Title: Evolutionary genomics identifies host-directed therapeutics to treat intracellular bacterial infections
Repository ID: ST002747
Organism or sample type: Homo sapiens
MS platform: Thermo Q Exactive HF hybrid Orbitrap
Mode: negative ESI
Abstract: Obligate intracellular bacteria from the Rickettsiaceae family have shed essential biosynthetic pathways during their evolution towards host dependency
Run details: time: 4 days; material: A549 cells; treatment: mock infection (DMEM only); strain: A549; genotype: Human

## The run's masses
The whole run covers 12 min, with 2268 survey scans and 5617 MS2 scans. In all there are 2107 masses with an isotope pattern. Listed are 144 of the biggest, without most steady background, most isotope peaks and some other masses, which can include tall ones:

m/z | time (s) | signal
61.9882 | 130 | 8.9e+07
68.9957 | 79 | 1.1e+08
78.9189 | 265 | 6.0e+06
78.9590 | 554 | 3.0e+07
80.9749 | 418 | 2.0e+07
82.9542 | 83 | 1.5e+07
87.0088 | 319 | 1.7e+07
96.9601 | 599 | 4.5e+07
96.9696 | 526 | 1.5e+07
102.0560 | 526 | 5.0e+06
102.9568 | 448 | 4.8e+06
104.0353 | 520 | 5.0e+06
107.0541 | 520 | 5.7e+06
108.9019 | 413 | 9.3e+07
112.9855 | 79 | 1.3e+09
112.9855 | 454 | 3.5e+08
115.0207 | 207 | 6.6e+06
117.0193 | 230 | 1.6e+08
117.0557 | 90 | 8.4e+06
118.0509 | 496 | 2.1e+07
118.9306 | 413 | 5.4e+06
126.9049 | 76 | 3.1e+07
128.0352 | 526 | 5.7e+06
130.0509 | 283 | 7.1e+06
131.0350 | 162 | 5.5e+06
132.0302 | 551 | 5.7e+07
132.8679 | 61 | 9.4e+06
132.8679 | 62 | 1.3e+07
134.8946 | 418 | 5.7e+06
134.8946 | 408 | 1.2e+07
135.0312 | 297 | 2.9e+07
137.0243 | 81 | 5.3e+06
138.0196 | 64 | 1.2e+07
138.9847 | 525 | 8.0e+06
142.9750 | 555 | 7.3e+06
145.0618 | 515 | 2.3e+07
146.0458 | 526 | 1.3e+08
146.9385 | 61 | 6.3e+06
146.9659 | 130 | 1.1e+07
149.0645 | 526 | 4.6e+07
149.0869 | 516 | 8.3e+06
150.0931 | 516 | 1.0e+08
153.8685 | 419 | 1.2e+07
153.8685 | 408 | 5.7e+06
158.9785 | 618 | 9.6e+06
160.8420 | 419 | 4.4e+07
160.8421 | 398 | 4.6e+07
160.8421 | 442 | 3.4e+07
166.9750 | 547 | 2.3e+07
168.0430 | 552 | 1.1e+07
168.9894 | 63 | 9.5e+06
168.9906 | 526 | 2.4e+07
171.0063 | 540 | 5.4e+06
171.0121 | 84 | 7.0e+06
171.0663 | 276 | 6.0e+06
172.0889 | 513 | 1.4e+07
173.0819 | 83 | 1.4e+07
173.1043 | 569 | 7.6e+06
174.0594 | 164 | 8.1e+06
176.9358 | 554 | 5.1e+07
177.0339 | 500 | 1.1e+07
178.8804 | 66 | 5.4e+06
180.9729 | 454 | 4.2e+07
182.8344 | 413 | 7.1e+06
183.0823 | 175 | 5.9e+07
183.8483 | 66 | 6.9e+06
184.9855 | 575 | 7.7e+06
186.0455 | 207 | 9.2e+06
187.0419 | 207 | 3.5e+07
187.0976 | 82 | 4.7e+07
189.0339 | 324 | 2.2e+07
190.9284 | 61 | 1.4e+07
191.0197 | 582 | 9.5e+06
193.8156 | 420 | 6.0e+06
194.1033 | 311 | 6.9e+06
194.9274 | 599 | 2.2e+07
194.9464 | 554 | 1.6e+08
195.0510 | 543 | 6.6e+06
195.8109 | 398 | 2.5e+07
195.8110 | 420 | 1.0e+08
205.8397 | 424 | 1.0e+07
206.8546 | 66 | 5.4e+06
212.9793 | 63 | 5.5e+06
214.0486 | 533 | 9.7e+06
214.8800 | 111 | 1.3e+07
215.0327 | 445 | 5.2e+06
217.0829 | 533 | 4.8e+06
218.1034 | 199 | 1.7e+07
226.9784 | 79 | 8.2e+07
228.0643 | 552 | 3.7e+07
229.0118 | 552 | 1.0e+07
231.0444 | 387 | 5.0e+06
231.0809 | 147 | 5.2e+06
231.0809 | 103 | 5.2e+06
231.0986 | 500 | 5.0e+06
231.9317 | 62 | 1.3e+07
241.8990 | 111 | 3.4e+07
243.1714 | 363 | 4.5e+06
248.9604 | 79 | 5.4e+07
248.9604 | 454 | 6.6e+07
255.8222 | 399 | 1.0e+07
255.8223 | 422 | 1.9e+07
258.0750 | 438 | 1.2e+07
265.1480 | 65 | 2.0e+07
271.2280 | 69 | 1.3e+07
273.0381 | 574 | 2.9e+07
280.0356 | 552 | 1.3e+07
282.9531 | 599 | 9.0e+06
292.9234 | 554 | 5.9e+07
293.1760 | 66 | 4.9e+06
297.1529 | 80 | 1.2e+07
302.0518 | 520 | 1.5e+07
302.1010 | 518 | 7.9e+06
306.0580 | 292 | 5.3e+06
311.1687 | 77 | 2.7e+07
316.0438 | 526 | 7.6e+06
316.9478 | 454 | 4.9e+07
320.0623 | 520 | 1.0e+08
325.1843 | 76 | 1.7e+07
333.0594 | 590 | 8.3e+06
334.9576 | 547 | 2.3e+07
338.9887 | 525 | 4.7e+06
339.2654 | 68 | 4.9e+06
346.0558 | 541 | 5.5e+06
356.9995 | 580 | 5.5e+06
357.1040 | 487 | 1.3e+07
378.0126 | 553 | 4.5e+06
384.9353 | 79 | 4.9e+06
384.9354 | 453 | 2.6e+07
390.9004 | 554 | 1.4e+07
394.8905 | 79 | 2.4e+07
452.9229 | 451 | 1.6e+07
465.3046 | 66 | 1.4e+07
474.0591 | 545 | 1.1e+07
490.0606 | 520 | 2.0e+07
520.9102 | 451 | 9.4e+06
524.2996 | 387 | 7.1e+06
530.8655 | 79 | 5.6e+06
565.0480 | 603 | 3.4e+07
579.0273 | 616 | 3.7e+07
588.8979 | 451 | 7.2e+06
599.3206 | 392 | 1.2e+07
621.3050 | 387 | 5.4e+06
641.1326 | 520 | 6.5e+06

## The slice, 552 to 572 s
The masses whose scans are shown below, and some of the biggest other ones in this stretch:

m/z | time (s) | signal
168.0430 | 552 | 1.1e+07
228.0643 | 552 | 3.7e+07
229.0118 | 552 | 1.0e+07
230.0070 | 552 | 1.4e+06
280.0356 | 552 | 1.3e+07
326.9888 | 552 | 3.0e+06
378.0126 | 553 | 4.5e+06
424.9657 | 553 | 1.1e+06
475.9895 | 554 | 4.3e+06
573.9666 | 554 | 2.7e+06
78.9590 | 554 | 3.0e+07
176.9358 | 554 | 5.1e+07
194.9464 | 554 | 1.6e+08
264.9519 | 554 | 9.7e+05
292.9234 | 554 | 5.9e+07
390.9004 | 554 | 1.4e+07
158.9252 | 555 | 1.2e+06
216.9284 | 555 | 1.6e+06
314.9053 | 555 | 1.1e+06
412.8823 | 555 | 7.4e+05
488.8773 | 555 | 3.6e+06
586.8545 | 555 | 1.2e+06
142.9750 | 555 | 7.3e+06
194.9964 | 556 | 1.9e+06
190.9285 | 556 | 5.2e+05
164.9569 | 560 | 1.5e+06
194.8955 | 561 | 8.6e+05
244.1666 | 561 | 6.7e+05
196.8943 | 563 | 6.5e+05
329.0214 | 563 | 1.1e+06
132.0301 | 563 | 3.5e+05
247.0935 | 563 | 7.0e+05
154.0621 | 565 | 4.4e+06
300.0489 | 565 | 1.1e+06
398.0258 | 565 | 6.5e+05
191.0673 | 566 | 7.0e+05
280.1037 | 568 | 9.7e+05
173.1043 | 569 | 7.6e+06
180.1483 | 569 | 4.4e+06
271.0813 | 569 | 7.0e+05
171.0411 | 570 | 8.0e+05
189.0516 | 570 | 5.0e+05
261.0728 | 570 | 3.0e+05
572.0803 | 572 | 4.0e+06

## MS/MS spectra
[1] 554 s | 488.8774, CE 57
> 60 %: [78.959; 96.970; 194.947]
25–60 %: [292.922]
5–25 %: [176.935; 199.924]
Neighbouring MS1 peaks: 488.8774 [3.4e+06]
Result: Likely inorganic or metal-containing ion.

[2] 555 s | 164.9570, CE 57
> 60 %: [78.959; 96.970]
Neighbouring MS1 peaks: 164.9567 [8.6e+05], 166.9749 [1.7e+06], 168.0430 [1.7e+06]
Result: Likely inorganic or metal-containing ion.

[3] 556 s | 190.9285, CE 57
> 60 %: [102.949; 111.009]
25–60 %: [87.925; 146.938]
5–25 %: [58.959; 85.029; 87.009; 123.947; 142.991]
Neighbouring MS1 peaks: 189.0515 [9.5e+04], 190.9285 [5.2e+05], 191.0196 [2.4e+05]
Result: Likely inorganic or metal-containing ion.

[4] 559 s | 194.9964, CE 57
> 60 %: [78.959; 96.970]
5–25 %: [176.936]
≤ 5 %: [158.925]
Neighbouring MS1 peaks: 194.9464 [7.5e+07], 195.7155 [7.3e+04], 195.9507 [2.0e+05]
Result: Likely inorganic or metal-containing ion. The spectrum may be mixed.

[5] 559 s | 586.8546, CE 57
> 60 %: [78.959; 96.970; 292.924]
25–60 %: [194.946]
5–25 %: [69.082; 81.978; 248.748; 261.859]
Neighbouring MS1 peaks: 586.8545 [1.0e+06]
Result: Likely inorganic or metal-containing ion.

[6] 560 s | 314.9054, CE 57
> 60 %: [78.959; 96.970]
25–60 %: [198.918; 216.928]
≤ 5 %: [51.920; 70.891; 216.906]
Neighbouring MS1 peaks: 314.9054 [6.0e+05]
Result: Likely inorganic or metal-containing ion.

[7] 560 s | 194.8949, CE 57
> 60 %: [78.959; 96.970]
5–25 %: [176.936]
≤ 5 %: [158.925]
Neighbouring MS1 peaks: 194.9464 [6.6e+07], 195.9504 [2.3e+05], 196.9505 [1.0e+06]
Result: Likely inorganic or metal-containing ion. The spectrum may be mixed.

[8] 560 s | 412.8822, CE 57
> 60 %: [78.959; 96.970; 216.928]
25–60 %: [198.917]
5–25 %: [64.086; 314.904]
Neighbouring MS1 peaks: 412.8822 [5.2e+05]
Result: Likely inorganic or metal-containing ion.

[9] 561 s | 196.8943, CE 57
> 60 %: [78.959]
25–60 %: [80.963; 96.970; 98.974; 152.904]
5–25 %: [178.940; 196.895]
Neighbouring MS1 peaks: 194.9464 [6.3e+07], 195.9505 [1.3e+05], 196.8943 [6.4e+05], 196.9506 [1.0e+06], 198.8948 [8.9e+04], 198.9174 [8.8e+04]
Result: Likely inorganic or metal-containing ion. The spectrum may be mixed.

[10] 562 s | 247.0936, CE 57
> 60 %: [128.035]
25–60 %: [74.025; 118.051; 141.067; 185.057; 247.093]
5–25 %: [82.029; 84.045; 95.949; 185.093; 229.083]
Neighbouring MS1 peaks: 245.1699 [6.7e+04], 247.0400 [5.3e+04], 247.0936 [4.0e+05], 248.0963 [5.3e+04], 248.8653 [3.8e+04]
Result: Ion formula C9H15N2O6-; adduct and structure open. Likely class: Carboxylic acids and derivatives.
Assigned peaks: 74.025 = C2H4NO2- | 82.029 = C4H4NO- | 84.045 = C4H6NO- | 118.051 = C4H8NO3- | 128.035 = C5H6NO3- | 141.067 = C6H9N2O2- | 185.057 = C7H9N2O4- (C2H6O2 lost) | 185.093 = C8H13N2O3- (CH2O3 lost) | 229.083 = C9H13N2O5- (H2O lost) | 247.093 = C9H15N2O6- (precursor)

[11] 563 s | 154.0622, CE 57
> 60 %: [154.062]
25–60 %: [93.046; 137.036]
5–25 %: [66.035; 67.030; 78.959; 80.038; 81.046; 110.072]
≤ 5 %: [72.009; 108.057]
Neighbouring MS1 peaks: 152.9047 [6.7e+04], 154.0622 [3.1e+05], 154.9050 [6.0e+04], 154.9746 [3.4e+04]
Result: [M-H]-, C6H9N3O2, C(c1c[nH]cn1)C(N)C(=O)O, histidine [level 2]. Compound class: Carboxylic acids and derivatives.
Assigned peaks: 66.035 = C4H4N- (C2H4N2O2 lost) | 67.030 = C3H3N2- (C3H5NO2 lost) | 72.009 = C2H2NO2- (C4H6N2 lost) | 80.038 = C4H4N2-• | 81.046 = C4H5N2- (C2H3NO2 lost) | 93.046 = C5H5N2- (CH3NO2 lost) | 108.057 = C5H6N3- (CH2O2 lost) | 110.072 = C5H8N3- (CO2 lost) | 137.036 = C6H5N2O2- (NH3 lost) | 154.062 = C6H8N3O2- (precursor)

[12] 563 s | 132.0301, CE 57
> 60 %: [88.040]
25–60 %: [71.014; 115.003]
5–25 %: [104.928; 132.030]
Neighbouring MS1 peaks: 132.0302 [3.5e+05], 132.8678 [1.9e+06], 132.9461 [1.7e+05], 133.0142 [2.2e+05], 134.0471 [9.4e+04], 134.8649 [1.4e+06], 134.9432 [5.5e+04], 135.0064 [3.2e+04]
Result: Aspartic acid, NC(CC(=O)O)C(=O)O; C4H7NO4, [M-H]-. No standard was run. Likely class: Carboxylic acids and derivatives.
Chance of each structure for C4H7NO4 [M-H]-: Aspartic acid, NC(CC(=O)O)C(=O)O: 96% | none of these: 4%
Assigned peaks: 71.014 = C3H3O2- (CH3NO2 lost) | 88.040 = C3H6NO2- (CO2 lost) | 115.003 = C4H3O4- (NH3 lost) | 132.030 = C4H6NO4- (precursor)

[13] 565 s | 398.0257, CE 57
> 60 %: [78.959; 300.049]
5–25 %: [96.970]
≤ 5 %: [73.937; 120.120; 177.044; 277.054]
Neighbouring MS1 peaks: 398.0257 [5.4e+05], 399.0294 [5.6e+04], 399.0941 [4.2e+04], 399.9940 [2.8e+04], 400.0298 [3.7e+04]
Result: Ion C8H18NO13P2-, likely [M-H]- of C8H19NO13P2; structure open.
Assigned peaks: 78.959 = O3P- | 96.970 = H2O4P- | 300.049 = C8H15NO9P- (H3PO4 lost)

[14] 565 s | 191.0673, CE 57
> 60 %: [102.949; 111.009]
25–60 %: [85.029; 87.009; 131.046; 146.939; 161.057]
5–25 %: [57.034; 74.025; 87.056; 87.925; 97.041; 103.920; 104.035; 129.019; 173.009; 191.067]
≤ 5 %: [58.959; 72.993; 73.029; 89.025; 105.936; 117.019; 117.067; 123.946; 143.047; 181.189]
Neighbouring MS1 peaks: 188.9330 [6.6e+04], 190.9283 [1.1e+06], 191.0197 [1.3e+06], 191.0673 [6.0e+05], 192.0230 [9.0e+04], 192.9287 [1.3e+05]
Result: Ion formula C6H11N2O5-; adduct and structure open.
Assigned peaks: 57.034 = C3H5O- | 74.025 = C2H4NO2- | 85.029 = C4H5O2- | 87.009 = C3H3O3- | 87.056 = C3H7N2O- | 97.041 = C4H5N2O- (C2H6O4 lost) | 104.035 = C3H6NO3- (C3H5NO2 lost) | 111.009 = C5H3O3- | 129.019 = C5H5O4- (CH6N2O lost) | 131.046 = C4H7N2O3- (C2H4O2 lost) | 161.057 = C5H9N2O4- (CH2O lost) | 191.067 = C6H11N2O5- (precursor)

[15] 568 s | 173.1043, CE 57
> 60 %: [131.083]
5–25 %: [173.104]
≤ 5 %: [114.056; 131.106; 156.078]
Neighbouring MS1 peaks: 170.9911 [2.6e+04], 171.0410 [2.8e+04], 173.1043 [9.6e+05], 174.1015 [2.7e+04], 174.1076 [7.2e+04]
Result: Arginine, NC(N)=NCCCC(N)C(=O)O; C6H14N4O2, [M-H]-. No standard was run. Likely class: Carboxylic acids and derivatives.
Chance of each structure for C6H14N4O2 [M-H]-: Arginine, NC(N)=NCCCC(N)C(=O)O: 92% | none of these: 8%
Assigned peaks: 131.083 = C5H11N2O2- (CH2N2 lost) | 173.104 = C6H13N4O2- (precursor)

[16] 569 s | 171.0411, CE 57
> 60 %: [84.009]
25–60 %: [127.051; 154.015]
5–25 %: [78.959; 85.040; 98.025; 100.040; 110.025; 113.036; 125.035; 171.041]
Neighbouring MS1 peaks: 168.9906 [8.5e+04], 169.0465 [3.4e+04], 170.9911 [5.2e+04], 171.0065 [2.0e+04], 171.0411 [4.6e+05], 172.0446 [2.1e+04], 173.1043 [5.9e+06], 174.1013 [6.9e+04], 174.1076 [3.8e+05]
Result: Ion formula C6H7N2O4-; adduct and structure open.
Assigned peaks: 84.009 = C3H2NO2- (C3H5NO2 lost) | 85.040 = C3H5N2O- (C3H2O3 lost) | 98.025 = C4H4NO2- (C2H3NO2 lost) | 100.040 = C4H6NO2- (C2HNO2 lost) | 110.025 = C5H4NO2- (CH3NO2 lost) | 113.036 = C4H5N2O2- (C2H2O2 lost) | 125.035 = C5H5N2O2- (CH2O2 lost) | 127.051 = C5H7N2O2- (CO2 lost) | 154.015 = C6H4NO4- (NH3 lost) | 171.041 = C6H7N2O4- (precursor)

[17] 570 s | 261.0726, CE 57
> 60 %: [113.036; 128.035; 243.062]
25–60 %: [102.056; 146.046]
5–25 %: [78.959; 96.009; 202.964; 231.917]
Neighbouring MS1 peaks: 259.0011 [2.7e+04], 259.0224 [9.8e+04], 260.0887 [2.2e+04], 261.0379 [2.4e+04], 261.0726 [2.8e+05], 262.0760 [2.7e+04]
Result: Level 2: Asp-Glu | C9H14N2O7 | [M-H]- | C(CC(=O)O)C(NC(=O)C(N)CC(=O)O)C(=O)O No standard was run, so an isomer is possible.
Assigned peaks: 96.009 = C4H2NO2- | 102.056 = C4H8NO2- | 113.036 = C4H5N2O2- | 128.035 = C5H6NO3- | 146.046 = C5H8NO4- | 243.062 = C9H11N2O6- (H2O lost)

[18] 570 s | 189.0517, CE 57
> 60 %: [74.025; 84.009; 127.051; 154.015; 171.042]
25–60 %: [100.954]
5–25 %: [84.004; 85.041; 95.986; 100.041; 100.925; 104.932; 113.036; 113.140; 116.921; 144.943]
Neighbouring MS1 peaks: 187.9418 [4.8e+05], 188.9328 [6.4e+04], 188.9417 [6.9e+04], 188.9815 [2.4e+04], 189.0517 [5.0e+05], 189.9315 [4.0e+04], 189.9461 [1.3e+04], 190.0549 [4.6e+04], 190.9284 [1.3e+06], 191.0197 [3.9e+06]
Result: Tentatively NC(CC(=O)O)C(=O)NCC(=O)O or a related isomer (C6H10N2O5, [M-H]-). Likely class: Carboxylic acids and derivatives.
Assigned peaks: 74.025 = C2H4NO2- | 84.009 = C3H2NO2- | 85.041 = C3H5N2O- | 95.986 = C4O3-• | 100.041 = C4H6NO2- (C2H3NO3 lost) | 113.036 = C4H5N2O2- (C2H4O3 lost) | 127.051 = C5H7N2O2- (CH2O3 lost) | 154.015 = C6H4NO4- (H2O + NH3 lost) | 171.042 = C6H7N2O4- (H2O lost)

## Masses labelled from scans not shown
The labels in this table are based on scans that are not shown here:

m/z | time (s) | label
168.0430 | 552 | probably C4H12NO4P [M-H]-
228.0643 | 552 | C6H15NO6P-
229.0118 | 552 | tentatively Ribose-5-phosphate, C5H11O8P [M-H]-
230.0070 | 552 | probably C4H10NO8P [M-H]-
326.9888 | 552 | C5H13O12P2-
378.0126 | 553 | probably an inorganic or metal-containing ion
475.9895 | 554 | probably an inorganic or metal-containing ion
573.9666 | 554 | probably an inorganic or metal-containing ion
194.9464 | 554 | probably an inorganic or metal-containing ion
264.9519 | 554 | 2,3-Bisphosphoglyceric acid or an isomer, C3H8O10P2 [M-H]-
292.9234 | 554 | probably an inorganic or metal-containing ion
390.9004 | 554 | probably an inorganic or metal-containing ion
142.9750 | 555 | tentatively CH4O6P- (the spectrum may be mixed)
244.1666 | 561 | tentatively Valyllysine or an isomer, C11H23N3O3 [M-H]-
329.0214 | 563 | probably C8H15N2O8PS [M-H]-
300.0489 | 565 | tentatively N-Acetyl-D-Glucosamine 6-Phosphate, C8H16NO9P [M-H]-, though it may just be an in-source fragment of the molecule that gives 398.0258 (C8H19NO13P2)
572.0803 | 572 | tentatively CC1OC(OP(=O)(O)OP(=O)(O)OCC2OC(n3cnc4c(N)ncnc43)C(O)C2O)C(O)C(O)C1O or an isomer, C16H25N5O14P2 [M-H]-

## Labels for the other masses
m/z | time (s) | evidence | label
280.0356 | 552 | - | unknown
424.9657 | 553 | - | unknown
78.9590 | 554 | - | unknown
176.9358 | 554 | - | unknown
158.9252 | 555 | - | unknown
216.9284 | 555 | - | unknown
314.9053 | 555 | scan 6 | probably an inorganic or metal-containing ion
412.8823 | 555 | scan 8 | probably an inorganic or metal-containing ion
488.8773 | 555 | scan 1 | probably an inorganic or metal-containing ion
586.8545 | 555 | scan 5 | probably an inorganic or metal-containing ion
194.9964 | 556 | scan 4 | probably an inorganic or metal-containing ion
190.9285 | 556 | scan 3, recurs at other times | probably an inorganic or metal-containing ion (perhaps background, or a peak's tail)
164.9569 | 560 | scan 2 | probably an inorganic or metal-containing ion
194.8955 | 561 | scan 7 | probably an inorganic or metal-containing ion
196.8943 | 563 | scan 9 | probably an inorganic or metal-containing ion
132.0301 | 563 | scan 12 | Aspartic acid, C4H7NO4 [M-H]-
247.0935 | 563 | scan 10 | C9H15N2O6-
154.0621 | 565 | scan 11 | putatively histidine, C6H9N3O2 [M-H]-
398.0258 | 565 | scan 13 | probably C8H19NO13P2 [M-H]-
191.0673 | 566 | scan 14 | C6H11N2O5-
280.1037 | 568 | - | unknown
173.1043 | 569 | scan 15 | Arginine, C6H14N4O2 [M-H]-
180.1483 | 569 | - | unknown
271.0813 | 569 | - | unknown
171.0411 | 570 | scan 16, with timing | probably [M-H-H2O]- of the molecule that gives 189.0516 (tentatively NC(CC(=O)O)C(=O)NCC(=O)O or an isomer)
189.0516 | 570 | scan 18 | tentatively NC(CC(=O)O)C(=O)NCC(=O)O or an isomer, C6H10N2O5 [M-H]-
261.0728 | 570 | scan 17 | putatively Asp-Glu, C9H14N2O7 [M-H]-

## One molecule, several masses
- At 570 s, 2 masses probably come from one molecule, tentatively NC(CC(=O)O)C(=O)NCC(=O)O or an isomer (C6H10N2O5): 189.0516 [M-H]- and 171.0411 [M-H-H2O]-.